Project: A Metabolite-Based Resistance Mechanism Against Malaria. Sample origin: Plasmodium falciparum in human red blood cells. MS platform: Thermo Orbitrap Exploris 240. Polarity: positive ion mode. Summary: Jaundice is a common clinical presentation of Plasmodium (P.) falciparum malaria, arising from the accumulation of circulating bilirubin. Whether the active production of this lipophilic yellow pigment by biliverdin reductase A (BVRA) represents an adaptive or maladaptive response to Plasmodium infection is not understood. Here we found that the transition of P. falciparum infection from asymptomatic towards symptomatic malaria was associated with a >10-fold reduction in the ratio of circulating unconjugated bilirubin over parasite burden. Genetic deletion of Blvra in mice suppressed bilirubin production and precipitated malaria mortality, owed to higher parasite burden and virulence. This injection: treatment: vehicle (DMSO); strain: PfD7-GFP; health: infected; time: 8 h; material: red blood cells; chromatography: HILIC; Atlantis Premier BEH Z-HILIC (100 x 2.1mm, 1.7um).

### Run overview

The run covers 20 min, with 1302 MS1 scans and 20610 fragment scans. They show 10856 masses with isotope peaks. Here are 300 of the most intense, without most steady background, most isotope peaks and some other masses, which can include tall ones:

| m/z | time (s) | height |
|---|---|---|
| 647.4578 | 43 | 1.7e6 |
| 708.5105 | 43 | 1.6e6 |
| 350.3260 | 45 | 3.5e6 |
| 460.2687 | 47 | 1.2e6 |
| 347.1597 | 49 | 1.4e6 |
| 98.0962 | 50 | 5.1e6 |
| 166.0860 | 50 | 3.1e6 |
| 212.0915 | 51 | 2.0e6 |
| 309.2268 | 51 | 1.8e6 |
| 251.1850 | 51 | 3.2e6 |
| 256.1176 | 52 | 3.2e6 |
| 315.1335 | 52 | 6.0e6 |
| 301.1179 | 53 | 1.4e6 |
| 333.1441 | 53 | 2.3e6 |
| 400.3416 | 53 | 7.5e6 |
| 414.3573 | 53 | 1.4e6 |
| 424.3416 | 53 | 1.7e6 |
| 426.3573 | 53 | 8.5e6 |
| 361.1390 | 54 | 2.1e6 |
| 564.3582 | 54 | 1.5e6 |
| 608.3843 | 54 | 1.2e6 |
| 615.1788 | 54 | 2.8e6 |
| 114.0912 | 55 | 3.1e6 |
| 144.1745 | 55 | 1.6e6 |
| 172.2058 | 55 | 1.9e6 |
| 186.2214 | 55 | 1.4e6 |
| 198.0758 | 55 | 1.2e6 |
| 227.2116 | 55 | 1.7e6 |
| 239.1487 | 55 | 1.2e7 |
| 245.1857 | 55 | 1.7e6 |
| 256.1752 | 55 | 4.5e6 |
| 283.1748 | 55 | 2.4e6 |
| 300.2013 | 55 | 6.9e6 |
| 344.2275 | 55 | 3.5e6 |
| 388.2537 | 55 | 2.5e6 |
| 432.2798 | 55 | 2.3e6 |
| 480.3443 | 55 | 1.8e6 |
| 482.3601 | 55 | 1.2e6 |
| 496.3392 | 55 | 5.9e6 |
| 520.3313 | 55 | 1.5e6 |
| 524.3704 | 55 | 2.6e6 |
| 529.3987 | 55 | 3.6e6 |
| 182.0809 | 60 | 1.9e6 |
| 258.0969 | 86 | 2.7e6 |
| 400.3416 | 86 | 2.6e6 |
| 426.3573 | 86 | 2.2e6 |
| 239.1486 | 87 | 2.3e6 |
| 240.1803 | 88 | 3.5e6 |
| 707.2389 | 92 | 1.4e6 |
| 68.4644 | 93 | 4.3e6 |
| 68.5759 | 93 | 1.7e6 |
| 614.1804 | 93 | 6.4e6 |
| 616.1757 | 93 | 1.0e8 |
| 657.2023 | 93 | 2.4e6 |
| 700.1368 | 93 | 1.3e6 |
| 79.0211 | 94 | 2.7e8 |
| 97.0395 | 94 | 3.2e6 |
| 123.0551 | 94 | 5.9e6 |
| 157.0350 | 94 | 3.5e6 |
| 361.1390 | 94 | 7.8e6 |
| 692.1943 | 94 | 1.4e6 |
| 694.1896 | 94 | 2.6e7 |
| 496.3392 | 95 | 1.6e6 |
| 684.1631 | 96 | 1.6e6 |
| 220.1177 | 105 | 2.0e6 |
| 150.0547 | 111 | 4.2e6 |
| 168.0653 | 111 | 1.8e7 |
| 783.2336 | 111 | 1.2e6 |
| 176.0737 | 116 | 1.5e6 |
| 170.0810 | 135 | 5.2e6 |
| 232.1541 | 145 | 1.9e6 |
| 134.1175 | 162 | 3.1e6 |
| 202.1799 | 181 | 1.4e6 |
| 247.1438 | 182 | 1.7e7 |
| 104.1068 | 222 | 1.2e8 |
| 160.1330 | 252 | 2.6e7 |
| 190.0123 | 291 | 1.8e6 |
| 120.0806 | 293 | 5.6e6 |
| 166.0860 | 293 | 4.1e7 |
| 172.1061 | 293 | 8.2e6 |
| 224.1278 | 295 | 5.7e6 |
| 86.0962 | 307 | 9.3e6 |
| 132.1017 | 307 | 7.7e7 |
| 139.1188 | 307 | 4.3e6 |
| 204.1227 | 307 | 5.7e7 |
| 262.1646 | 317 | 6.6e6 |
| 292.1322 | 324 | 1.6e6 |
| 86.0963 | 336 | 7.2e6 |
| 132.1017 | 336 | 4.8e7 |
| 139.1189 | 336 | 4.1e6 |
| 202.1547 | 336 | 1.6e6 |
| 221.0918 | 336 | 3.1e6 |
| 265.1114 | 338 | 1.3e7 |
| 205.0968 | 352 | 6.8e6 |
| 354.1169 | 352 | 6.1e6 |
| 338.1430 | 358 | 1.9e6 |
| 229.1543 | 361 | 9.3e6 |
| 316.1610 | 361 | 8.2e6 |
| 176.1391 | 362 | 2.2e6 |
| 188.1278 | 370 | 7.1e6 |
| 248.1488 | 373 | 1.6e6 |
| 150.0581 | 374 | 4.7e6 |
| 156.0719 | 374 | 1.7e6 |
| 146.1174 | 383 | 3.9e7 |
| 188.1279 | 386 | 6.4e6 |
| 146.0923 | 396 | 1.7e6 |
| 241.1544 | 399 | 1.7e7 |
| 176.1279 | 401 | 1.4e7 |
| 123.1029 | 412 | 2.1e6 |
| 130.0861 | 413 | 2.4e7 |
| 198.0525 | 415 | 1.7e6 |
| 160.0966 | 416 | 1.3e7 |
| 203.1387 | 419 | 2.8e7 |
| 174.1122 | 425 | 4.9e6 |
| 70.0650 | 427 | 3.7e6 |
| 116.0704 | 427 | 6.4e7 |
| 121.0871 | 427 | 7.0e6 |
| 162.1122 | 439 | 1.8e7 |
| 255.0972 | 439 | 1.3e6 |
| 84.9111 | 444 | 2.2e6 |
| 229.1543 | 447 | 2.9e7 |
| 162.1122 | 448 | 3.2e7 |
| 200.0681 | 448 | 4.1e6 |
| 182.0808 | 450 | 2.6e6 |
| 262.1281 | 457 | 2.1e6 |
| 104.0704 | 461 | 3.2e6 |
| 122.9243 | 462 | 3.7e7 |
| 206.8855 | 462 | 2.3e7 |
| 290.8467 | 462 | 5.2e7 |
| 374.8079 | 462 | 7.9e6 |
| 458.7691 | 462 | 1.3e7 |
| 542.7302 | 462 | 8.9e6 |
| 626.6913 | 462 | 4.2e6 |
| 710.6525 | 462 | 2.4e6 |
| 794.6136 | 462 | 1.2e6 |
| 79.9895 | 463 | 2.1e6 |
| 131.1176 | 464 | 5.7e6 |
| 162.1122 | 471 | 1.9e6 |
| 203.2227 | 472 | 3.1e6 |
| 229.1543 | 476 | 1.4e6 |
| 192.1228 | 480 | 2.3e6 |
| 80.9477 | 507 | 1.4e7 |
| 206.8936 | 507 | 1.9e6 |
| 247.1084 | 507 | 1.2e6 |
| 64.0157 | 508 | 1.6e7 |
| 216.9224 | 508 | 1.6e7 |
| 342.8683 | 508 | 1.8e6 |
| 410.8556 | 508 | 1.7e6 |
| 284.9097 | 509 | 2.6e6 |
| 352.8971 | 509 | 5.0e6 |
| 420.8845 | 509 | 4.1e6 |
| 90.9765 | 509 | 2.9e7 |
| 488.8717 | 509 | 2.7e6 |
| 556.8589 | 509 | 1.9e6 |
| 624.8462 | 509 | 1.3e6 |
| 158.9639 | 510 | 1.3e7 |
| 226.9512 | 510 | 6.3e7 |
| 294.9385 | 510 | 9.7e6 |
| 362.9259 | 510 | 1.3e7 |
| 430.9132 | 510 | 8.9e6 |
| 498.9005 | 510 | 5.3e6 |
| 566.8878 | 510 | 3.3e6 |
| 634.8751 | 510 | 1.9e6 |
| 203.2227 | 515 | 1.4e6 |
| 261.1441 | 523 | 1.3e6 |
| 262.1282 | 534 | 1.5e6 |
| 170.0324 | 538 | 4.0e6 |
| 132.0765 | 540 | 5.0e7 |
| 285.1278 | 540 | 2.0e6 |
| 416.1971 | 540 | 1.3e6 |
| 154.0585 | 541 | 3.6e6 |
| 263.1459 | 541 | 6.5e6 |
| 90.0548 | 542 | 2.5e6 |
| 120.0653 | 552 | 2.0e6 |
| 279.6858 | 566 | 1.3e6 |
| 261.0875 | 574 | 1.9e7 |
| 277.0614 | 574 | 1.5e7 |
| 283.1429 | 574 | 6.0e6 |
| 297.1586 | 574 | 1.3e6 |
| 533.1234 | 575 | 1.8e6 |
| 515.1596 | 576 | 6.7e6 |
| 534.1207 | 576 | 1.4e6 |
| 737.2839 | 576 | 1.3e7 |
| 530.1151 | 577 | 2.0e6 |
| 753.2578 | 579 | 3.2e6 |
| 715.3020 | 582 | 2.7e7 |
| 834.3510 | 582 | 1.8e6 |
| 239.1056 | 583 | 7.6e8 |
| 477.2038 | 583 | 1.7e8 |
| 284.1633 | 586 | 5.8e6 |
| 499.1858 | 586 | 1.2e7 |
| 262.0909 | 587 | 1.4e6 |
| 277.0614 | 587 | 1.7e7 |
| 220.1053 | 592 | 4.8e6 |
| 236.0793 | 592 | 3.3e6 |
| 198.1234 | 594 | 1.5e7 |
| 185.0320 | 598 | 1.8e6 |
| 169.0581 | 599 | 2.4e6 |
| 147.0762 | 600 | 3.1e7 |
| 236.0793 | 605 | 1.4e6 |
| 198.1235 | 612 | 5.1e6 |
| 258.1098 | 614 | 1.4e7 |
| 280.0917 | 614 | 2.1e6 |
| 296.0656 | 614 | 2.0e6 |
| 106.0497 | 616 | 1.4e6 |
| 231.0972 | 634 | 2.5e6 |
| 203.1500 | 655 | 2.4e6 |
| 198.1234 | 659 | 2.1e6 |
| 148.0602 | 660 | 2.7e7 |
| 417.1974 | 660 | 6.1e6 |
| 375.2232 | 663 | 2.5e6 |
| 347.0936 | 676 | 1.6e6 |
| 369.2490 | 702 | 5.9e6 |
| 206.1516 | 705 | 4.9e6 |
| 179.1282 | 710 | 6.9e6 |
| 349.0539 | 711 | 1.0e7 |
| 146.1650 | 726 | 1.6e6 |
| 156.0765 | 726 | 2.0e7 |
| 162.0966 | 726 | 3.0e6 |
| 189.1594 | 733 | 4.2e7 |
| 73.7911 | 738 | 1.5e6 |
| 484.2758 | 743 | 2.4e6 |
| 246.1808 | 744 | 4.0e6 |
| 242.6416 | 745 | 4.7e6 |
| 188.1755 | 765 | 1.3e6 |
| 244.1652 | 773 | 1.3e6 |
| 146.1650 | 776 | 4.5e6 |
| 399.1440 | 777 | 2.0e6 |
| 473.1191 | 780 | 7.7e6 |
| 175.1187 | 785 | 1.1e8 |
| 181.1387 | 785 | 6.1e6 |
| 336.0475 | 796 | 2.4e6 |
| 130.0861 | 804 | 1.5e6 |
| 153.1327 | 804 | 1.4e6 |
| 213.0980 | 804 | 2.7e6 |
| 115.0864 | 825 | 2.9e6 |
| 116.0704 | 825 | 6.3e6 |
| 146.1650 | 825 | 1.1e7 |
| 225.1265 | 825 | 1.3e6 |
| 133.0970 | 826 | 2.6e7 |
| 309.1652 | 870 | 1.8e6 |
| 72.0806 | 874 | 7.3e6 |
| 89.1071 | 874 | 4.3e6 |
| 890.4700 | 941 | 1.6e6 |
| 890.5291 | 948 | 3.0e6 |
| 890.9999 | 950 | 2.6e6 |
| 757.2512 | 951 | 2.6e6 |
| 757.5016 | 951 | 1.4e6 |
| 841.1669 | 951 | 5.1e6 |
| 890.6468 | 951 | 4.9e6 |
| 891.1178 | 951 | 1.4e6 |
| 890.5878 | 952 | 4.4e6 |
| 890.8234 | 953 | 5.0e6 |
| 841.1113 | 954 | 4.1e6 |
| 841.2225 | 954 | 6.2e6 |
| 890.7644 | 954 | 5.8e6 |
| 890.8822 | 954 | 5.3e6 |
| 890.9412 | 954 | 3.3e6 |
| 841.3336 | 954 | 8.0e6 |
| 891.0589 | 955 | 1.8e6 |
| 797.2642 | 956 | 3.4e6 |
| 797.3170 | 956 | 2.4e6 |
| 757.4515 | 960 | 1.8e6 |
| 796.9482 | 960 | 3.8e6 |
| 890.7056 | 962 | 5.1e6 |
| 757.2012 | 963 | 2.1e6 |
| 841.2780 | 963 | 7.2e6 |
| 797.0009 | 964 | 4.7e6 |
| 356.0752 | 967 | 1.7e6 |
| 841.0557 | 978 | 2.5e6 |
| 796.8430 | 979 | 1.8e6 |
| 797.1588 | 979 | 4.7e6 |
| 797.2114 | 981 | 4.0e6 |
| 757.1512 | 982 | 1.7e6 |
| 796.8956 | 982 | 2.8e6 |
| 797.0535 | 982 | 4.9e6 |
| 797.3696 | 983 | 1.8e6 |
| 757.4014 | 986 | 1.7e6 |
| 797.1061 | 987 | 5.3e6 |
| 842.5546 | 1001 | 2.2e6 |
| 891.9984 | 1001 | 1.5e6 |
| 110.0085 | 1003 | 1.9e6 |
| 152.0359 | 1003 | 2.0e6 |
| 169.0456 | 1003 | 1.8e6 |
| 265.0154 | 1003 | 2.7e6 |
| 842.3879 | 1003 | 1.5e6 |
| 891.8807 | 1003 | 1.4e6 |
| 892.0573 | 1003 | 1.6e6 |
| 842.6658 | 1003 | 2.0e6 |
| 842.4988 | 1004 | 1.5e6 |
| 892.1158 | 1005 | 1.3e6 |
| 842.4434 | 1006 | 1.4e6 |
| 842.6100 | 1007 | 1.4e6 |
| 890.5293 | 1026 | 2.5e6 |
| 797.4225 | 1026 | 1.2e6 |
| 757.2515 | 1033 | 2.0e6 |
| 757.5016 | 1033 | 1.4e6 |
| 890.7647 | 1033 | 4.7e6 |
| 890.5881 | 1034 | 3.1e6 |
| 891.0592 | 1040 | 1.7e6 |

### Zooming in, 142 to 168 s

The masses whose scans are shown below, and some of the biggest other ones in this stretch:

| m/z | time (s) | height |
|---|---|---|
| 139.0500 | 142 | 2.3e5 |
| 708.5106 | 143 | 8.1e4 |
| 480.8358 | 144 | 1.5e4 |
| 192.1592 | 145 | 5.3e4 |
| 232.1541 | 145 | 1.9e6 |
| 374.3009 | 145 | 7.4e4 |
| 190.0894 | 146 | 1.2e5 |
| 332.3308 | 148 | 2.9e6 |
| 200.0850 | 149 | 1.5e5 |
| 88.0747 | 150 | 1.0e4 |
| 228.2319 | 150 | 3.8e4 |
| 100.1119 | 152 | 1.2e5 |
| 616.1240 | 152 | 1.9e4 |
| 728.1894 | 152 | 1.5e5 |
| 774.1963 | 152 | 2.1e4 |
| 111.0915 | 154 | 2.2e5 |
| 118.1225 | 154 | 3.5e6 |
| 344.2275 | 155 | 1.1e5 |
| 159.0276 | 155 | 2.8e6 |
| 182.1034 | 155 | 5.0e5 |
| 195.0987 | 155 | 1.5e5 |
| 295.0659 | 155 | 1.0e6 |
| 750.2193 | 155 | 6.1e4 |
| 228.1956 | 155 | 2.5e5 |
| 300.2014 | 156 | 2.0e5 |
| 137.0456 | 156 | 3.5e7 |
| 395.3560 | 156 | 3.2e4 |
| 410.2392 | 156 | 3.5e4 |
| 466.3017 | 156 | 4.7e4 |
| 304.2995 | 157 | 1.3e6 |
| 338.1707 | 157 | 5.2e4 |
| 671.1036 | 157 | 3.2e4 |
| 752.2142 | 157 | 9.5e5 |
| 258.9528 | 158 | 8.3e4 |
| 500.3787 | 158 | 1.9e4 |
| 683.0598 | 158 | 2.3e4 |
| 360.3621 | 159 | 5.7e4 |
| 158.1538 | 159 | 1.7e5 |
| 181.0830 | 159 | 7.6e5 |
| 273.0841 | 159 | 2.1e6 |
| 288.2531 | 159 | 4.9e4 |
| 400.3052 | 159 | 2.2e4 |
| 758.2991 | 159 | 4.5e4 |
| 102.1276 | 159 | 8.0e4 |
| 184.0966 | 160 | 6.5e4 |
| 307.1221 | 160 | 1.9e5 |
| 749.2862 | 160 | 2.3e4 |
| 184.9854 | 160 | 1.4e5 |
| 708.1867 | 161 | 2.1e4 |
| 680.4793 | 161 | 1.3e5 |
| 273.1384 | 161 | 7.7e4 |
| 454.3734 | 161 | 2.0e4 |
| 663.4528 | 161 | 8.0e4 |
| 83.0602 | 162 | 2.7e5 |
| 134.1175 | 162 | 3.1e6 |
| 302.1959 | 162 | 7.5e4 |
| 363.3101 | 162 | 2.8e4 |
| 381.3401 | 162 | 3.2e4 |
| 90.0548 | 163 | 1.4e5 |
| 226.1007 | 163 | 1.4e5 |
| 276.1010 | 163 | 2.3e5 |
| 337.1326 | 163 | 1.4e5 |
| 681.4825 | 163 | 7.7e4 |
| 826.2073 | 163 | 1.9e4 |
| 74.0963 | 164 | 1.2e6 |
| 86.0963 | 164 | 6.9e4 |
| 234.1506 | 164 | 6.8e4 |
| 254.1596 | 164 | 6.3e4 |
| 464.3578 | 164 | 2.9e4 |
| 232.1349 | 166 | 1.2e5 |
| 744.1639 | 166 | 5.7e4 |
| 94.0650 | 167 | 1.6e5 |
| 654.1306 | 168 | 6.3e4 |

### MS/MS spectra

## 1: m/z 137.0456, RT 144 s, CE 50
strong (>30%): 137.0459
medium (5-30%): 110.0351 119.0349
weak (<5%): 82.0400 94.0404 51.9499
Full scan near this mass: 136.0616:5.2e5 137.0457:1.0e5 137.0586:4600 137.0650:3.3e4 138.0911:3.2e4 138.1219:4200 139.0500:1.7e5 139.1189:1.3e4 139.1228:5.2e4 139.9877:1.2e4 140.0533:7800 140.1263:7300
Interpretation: C5H5N4O+; most likely C5H4N4O as [M+H]+. No structure assigned.
Ranked candidates for C5H4N4O [M+H]+: Hypoxanthine, Oc1ncnc2nc[nH]c12: 0.36; Allopurinol, Oc1ncnc2n[nH]cc12: 0.04; other: 0.60
Annotated peaks: 82.0400 C3H4N3+ (loss of C2HNO); 94.0404 C4H4N3+ (loss of HNCO); 110.0351 C4H4N3O+ (loss of HCN); 119.0349 C5H3N4+ (loss of H2O); 137.0459 C5H5N4O+ precursor

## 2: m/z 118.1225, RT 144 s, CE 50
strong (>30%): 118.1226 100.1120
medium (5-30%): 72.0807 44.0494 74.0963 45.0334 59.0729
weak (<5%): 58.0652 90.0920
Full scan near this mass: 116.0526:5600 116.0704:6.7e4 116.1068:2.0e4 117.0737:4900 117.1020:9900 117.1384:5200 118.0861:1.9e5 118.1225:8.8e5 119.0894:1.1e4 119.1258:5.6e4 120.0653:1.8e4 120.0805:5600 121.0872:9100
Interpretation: [M+H]+ of N,N-Diethylethanolamine (C6H15NO); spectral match. CCN(CC)CCO Regioisomers cannot be ruled out by MS2. (Organic nitrogen compounds > Organonitrogen compounds).
Annotated peaks: 44.0494 C2H6N+ (loss of C4H10O); 45.0334 C2H5O+ (loss of C4H11N); 72.0807 C4H10N+ (loss of C2H6O); 74.0963 C4H12N+ (loss of C2H4O); 100.1120 C6H14N+ (loss of H2O); 118.1226 C6H16NO+ precursor

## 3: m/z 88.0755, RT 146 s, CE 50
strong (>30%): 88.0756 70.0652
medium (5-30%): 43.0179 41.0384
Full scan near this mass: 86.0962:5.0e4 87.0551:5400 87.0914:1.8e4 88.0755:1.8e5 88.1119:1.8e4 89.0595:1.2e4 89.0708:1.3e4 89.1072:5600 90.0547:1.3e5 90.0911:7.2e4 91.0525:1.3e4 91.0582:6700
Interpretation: C4H10NO+; most likely C4H9NO as [M+H]+. No structure assigned.
Ranked candidates for C4H9NO [M+H]+: 2-(1-Aziridinyl)ethanol, OCCN1CC1: 0.21; Dimethylacetamide, CC(=O)N(C)C: 0.05; pyrrolidin-3-ol, OC1CCNC1: 0.05; 2-methylazetidin-2-ol, CC1(O)CCN1: 0.03; other: 0.66
Annotated peaks: 41.0384 C3H5+ (loss of CH5NO); 43.0179 C2H3O+ (loss of C2H7N); 70.0652 C4H8N+ (loss of H2O); 88.0756 C4H10NO+ precursor

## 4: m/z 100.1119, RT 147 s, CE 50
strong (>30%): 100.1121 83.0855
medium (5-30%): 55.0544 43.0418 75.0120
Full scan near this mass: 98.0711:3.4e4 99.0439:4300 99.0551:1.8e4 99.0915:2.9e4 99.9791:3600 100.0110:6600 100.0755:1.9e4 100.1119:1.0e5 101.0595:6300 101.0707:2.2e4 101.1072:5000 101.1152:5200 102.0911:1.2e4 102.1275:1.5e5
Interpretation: Ion formula C6H14N+; adduct and structure open.
Ranked candidates for C6H13N [M+H]+: 1,2-dimethylcyclobutan-1-amine, CC1CCC1(C)N: 0.06; Cyclohexylamine, NC1CCCCC1: 0.06; 2,2,3-trimethylcyclopropan-1-amine, CC1C(N)C1(C)C: 0.04; CC1CCCCN1: 0.03; other: 0.81
Annotated peaks: 55.0544 C4H7+ (loss of C2H7N); 83.0855 C6H11+ (loss of NH3); 100.1121 C6H14N+ precursor

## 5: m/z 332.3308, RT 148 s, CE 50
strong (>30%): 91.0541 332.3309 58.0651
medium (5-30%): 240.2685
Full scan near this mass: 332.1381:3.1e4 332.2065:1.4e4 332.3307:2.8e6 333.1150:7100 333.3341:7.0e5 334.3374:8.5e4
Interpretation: [M]+ of C23H42N: Benzyl-dimethyl-tetradecylammonium, CCCCCCCCCCCCCC[N+](C)(C)Cc1ccccc1, or an isomer much like it. Class: Benzene and substituted derivatives.
Annotated peaks: 58.0651 C3H8N+; 91.0541 C7H7+; 240.2685 C16H34N+ (loss of C7H8); 332.3309 C23H42N+ precursor

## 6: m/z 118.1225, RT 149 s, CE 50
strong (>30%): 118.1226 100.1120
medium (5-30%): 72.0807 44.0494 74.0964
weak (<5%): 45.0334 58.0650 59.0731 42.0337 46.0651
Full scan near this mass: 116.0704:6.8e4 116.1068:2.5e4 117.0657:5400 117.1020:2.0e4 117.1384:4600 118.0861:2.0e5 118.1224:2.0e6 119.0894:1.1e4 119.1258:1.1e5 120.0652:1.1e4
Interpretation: Level 2: N,N-Diethylethanolamine | C6H15NO | [M+H]+ | CCN(CC)CCO Isomers are not excluded. Belongs to Organic nitrogen compounds > Organonitrogen compounds.
Annotated peaks: 44.0494 C2H6N+ (loss of C4H10O); 45.0334 C2H5O+ (loss of C4H11N); 72.0807 C4H10N+ (loss of C2H6O); 74.0964 C4H12N+ (loss of C2H4O); 100.1120 C6H14N+ (loss of H2O); 118.1226 C6H16NO+ precursor

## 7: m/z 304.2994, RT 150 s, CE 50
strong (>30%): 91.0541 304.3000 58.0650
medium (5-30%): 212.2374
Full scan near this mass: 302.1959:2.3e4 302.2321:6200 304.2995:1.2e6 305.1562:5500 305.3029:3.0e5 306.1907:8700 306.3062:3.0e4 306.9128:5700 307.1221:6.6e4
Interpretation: [M]+ of C21H38N: Benzododecinium, CCCCCCCCCCCC[N+](C)(C)Cc1ccccc1, or an isomer much like it. Class: Benzene and substituted derivatives.
Annotated peaks: 58.0650 C3H8N+; 91.0541 C7H7+; 212.2374 C14H30N+ (loss of C7H8); 304.3000 C21H38N+ precursor

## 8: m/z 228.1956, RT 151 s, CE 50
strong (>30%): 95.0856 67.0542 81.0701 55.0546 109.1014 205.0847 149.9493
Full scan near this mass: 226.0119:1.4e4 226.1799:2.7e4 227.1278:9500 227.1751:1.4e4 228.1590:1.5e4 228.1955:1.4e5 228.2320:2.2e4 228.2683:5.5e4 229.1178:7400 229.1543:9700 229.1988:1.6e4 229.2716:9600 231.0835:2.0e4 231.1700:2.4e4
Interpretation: Ion formula C13H26NO2+; adduct and structure open.
Annotated peaks: 55.0546 C4H7+ (loss of C9H19NO2); 67.0542 C5H7+ (loss of C8H19NO2); 81.0701 C6H9+ (loss of C7H17NO2); 95.0856 C7H11+ (loss of C6H15NO2); 109.1014 C8H13+ (loss of C5H13NO2)

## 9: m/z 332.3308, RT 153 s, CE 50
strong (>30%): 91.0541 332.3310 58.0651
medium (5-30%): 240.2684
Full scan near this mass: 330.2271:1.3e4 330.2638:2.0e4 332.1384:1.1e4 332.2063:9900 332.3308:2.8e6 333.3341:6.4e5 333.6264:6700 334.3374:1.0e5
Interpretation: [M]+ of C23H42N: Benzyl-dimethyl-tetradecylammonium, CCCCCCCCCCCCCC[N+](C)(C)Cc1ccccc1, or an isomer much like it. Class: Benzene and substituted derivatives.
Annotated peaks: 58.0651 C3H8N+; 91.0541 C7H7+; 240.2684 C16H34N+ (loss of C7H8); 332.3310 C23H42N+ precursor

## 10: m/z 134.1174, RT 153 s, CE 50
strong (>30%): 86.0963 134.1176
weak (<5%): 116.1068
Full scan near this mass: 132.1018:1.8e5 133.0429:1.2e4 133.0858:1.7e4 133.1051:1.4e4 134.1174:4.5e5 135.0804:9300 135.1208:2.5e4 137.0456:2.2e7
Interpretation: Ion formula C6H16NO2+; adduct and structure open.
Annotated peaks: 86.0963 C5H12N+ (loss of CH4O2); 116.1068 C6H14NO+ (loss of H2O); 134.1176 C6H16NO2+ precursor

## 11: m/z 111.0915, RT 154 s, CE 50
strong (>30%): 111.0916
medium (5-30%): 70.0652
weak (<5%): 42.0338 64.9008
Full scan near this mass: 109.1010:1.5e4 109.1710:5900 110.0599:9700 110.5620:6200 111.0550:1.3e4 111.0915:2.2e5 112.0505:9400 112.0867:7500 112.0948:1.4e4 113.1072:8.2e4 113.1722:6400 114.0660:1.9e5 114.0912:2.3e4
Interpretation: Ion formula C6H11N2+; adduct and structure open.
Annotated peaks: 42.0338 C2H4N+ (loss of C4H7N); 70.0652 C4H8N+ (loss of C2H3N); 111.0916 C6H11N2+ precursor

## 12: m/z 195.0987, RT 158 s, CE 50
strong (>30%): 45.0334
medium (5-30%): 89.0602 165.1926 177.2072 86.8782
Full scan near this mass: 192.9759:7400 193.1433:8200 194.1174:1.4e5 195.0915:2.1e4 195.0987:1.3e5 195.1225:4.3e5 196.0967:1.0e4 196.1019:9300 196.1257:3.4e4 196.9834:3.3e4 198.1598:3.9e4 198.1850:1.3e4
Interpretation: Small ions: 45.0334 C2H5O+. The spectrum may be mixed.

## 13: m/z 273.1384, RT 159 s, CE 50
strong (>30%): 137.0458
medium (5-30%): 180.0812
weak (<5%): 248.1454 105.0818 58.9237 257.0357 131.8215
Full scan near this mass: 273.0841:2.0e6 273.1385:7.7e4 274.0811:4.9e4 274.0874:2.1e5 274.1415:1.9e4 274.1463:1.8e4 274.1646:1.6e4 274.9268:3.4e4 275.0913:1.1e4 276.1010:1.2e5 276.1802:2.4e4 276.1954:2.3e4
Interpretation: Ion formula C19H17N2+; adduct and structure open. This scan alone may not settle the call. Much of the strong signal is not assigned to this ion. The spectrum may be mixed.

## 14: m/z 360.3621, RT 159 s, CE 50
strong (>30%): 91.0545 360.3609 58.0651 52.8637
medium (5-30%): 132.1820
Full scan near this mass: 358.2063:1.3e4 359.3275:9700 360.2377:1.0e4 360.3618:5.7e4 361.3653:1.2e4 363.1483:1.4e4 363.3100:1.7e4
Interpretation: [M]+ of C25H46N; probably Cetalkonium, CCCCCCCCCCCCCCCC[N+](C)(C)Cc1ccccc1 or a near isomer. Class: Benzene and substituted derivatives. This scan alone may not settle the call.
Annotated peaks: 58.0651 C3H8N+; 91.0545 C7H7+; 360.3609 C25H46N+ precursor

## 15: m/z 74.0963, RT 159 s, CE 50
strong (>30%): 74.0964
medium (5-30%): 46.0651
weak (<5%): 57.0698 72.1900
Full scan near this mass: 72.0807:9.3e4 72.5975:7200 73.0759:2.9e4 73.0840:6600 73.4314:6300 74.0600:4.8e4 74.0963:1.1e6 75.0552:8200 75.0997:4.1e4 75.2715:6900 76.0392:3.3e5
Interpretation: Ion formula C4H12N+; adduct and structure open. Class: Organonitrogen compounds. May be an in-source fragment.
Annotated peaks: 46.0651 C2H8N+ (loss of C2H4); 57.0698 C4H9+ (loss of NH3); 74.0964 C4H12N+ precursor

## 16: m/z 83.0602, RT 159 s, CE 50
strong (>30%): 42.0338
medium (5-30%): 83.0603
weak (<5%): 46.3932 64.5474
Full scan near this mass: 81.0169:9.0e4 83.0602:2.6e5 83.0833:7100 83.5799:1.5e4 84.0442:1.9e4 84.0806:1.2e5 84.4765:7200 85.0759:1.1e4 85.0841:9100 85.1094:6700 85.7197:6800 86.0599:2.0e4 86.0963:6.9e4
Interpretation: Ion formula C4H7N2+; adduct and structure open. This scan alone may not settle the call.
Annotated peaks: 42.0338 C2H4N+ (loss of C2H3N); 83.0603 C4H7N2+ precursor

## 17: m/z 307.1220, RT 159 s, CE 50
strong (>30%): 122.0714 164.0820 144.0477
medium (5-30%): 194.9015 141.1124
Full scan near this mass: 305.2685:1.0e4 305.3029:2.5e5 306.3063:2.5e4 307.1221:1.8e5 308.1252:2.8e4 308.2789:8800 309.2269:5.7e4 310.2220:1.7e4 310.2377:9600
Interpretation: Ion formula C14H19N4O2S+; adduct and structure open.
Ranked candidates for C14H19N4O2S [M]+: CC(=O)Nc1ccc(C[n+]2csc(CCO)c2C)c(N)n1: 0.08; CC(=O)OCCc1sc[n+](Cc2cnc(C)nc2N)c1C: 0.04; other: 0.88
Annotated peaks: 122.0714 C6H8N3+ (loss of C8H11NO2S); 144.0477 C6H10NOS+ (loss of C8H9N3O); 164.0820 C8H10N3O+ (loss of C6H9NOS)

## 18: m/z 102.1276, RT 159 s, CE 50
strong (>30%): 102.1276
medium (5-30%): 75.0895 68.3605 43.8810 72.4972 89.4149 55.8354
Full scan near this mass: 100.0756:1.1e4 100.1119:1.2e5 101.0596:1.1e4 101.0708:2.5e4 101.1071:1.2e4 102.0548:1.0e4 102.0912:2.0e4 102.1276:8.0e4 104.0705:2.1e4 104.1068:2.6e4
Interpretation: Ion formula C6H16N+; adduct and structure open. This scan alone may not settle the call.

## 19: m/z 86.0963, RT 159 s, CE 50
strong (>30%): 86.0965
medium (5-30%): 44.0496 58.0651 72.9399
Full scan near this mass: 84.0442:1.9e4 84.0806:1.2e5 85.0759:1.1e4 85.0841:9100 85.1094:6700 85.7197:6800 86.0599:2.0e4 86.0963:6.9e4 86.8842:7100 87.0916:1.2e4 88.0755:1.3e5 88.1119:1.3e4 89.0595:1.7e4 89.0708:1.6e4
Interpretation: C5H12N+; most likely C5H11N as [M+H]+. No structure assigned.
Ranked candidates for C5H11N [M+H]+: 2-ethyl-2-methylaziridine, CCC1(C)CN1: 0.06; 2-ethyl-3-methylaziridine, CCC1NC1C: 0.04; other: 0.90
Annotated peaks: 44.0496 C2H6N+ (loss of C3H6); 58.0651 C3H8N+ (loss of C2H4); 86.0965 C5H12N+ precursor

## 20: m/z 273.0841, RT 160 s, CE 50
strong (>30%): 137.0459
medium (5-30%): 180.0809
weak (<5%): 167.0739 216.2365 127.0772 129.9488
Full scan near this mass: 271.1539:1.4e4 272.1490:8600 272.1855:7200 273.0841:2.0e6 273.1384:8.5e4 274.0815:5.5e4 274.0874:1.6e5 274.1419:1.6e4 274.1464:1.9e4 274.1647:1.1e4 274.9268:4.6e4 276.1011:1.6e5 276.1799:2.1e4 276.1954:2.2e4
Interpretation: This mass peaks at the same time as that of scan 1, and the two masses fit one molecule, C5H4N4O, as [M+H]+ there and [2M+H]+ here. That would make the ion C10H9N8O2+.
Annotated peaks: 137.0459 C5H5N4O+ (loss of C5H4N4O)

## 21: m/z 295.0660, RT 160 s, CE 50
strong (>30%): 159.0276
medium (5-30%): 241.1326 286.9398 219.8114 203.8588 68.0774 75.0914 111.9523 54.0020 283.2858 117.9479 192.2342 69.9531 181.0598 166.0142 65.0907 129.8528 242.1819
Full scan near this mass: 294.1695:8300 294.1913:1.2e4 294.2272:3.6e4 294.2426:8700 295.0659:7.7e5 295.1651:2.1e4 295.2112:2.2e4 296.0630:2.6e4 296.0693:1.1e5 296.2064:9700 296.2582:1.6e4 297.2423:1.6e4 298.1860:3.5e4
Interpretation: This mass peaks at the same time as that of scan 1, and the two masses fit one molecule, C5H4N4O, as [M+H]+ there and [2M+Na]+ here. The ion is then C10H8N8NaO2+.
Annotated peaks: 159.0276 C5H4N4NaO+ (loss of C5H4N4O)

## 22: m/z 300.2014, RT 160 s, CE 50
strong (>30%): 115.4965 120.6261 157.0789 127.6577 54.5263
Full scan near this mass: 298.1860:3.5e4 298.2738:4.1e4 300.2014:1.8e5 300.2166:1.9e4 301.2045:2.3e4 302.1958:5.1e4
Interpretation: Ion formula C12H30NO7+; adduct and structure open. This scan alone may not settle the call. Much of the strong signal is not assigned to this ion.

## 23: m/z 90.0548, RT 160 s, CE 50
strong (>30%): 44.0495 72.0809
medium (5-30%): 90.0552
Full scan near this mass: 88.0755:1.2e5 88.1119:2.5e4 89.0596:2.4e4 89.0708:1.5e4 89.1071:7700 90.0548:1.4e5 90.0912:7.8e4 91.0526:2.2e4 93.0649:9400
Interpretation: [M+H]+ of C3H7NO2; best candidate, uncertain: Alanine, CC(N)C(=O)O. Class: Carboxylic acids and derivatives.
Ranked candidates for C3H7NO2 [M+H]+: Alanine, CC(N)C(=O)O: 0.51; Sarcosine, CNCC(=O)O: 0.13; other: 0.36
Annotated peaks: 44.0495 C2H6N+ (loss of CH2O2); 90.0552 C3H8NO2+ precursor

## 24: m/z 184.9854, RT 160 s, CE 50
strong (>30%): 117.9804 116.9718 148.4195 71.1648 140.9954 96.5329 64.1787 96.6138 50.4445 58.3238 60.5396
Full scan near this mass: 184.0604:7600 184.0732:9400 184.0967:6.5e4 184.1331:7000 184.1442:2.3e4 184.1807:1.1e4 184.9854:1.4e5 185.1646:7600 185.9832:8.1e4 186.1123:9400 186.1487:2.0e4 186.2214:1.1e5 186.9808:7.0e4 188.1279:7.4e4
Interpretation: Likely inorganic or metal-containing ion. This scan alone may not settle the call.

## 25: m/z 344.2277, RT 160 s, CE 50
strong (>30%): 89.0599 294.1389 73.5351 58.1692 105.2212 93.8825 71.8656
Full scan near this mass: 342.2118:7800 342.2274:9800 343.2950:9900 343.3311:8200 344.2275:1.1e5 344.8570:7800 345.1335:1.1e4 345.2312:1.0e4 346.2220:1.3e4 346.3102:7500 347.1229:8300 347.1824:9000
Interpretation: [M+NH4]+ of C14H30O8; best candidate, uncertain: heptaethylene glycol, OCCOCCOCCOCCOCCOCCOCCO. Much of the strong signal is not assigned to this ion.

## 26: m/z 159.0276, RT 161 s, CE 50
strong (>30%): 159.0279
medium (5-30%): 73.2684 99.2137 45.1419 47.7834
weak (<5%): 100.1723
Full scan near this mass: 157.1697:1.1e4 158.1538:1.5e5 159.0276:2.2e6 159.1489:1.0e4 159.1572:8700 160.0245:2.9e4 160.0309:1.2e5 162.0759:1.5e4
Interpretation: This mass peaks at the same time as that of scan 1, and the two masses fit one molecule, C5H4N4O, as [M+H]+ there and [M+Na]+ here. The ion is then C5H4N4NaO+.

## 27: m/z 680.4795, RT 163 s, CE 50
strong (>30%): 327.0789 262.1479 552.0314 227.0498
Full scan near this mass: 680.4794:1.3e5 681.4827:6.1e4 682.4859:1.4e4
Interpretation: Ion formula C42H67NO4P+; adduct and structure open. This ion alone may not settle the call.
Annotated peaks: 327.0789 C18H16O4P+

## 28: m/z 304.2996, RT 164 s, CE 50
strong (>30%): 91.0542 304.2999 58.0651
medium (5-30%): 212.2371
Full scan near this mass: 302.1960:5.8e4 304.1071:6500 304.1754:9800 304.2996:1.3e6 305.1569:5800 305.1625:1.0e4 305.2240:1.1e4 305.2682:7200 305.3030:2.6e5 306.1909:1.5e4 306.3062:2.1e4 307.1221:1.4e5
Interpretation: [M]+ of C21H38N: Benzododecinium, CCCCCCCCCCCC[N+](C)(C)Cc1ccccc1, or an isomer much like it. Class: Benzene and substituted derivatives.
Annotated peaks: 58.0651 C3H8N+; 91.0542 C7H7+; 212.2371 C14H30N+ (loss of C7H8); 304.2999 C21H38N+ precursor

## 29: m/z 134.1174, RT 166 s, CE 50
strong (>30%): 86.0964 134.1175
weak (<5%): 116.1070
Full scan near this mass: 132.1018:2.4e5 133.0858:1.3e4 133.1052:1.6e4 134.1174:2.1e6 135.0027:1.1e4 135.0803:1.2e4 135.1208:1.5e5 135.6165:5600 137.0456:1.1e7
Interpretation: Ion formula C6H16NO2+; adduct and structure open. Class: Organonitrogen compounds.
Annotated peaks: 86.0964 C5H12N+ (loss of CH4O2); 134.1175 C6H16NO2+ precursor

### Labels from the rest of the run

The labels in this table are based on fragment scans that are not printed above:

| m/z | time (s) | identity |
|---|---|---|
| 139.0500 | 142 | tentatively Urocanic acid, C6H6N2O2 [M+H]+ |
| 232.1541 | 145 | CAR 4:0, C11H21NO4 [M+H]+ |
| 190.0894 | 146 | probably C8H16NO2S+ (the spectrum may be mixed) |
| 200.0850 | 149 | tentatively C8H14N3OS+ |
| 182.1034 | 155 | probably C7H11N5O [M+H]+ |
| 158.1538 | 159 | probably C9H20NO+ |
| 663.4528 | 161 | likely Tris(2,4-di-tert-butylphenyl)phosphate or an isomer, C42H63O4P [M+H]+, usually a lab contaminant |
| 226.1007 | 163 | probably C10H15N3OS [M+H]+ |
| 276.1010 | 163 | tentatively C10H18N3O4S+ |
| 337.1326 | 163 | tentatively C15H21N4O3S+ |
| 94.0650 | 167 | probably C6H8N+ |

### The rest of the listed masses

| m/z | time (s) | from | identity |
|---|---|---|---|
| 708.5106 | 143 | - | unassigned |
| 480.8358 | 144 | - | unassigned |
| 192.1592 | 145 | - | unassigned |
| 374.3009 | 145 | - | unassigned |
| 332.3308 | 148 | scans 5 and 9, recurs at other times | Benzyl-dimethyl-tetradecylammonium or an isomer, C23H42N [M]+, usually a lab contaminant (perhaps background, or a peak's tail) |
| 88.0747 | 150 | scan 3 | probably C4H9NO [M+H]+ |
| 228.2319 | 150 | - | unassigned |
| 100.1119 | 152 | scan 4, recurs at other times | C6H14N+ (perhaps background, or a peak's tail) |
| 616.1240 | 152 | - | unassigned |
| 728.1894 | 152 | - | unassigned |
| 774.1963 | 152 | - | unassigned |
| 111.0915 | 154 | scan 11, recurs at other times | C6H11N2+ (perhaps background, or a peak's tail) |
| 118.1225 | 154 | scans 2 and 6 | putatively N,N-Diethylethanolamine, C6H15NO [M+H]+, usually a lab contaminant |
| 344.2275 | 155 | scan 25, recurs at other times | tentatively heptaethylene glycol, C14H30O8 [M+NH4]+ (the spectrum may be mixed), usually a lab contaminant (perhaps background, or a peak's tail) |
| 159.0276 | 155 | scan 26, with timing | probably [M+Na]+ of the molecule that gives 137.0456 (C5H4N4O) |
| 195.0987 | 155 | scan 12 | unassigned |
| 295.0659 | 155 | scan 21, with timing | probably [2M+Na]+ of the molecule that gives 137.0456 (C5H4N4O) |
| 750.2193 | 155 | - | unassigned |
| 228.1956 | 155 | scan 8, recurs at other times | C13H26NO2+ (perhaps background, or a peak's tail) |
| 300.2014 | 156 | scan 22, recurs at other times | probably C12H30NO7+ (the spectrum may be mixed) (perhaps background, or a peak's tail) |
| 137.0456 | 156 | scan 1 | probably C5H4N4O [M+H]+ |
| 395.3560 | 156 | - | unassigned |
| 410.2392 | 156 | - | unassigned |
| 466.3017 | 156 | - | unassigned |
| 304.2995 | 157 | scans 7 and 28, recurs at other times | Benzododecinium or an isomer, C21H38N [M]+, usually a lab contaminant (perhaps background, or a peak's tail) |
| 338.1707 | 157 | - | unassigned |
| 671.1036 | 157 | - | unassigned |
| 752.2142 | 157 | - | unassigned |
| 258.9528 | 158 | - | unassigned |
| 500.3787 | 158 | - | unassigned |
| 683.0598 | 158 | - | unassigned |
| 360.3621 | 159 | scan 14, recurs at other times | likely Cetalkonium or an isomer, C25H46N [M]+, usually a lab contaminant (perhaps background, or a peak's tail) |
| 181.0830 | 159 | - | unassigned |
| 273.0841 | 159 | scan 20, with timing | probably [2M+H]+ of the molecule that gives 137.0456 (C5H4N4O) |
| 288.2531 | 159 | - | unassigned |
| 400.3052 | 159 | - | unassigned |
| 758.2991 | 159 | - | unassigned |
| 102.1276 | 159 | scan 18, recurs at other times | probably C6H16N+ (perhaps background, or a peak's tail) |
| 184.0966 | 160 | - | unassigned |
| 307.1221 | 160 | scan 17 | C14H19N4O2S+ |
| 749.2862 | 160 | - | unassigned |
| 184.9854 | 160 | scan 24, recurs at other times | probably an inorganic or metal-containing ion (perhaps background, or a peak's tail) |
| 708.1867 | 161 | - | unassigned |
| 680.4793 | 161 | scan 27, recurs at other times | probably C42H67NO4P+ (perhaps background, or a peak's tail) |
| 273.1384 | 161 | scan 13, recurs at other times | probably C19H17N2+ (the spectrum may be mixed) (perhaps background, or a peak's tail) |
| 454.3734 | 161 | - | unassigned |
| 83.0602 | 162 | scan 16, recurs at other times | probably C4H7N2+ (perhaps background, or a peak's tail) |
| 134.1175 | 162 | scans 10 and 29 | C6H16NO2+ |
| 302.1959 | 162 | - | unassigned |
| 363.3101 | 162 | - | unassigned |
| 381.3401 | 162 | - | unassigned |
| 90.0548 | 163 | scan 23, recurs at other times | tentatively Alanine, C3H7NO2 [M+H]+ (perhaps background, or a peak's tail) |
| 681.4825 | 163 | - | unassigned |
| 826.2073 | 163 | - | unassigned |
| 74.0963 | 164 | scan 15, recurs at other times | C4H12N+ (perhaps background, or a peak's tail) |
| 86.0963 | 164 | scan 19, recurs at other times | probably C5H11N [M+H]+ (perhaps background, or a peak's tail) |
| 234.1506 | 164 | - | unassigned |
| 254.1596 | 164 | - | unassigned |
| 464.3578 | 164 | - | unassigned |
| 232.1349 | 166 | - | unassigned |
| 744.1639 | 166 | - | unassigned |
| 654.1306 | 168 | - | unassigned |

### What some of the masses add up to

- At 156 s, 4 masses probably come from one molecule, C5H4N4O: 137.0456 [M+H]+, 159.0276 [M+Na]+, 273.0841 [2M+H]+ and 295.0659 [2M+Na]+.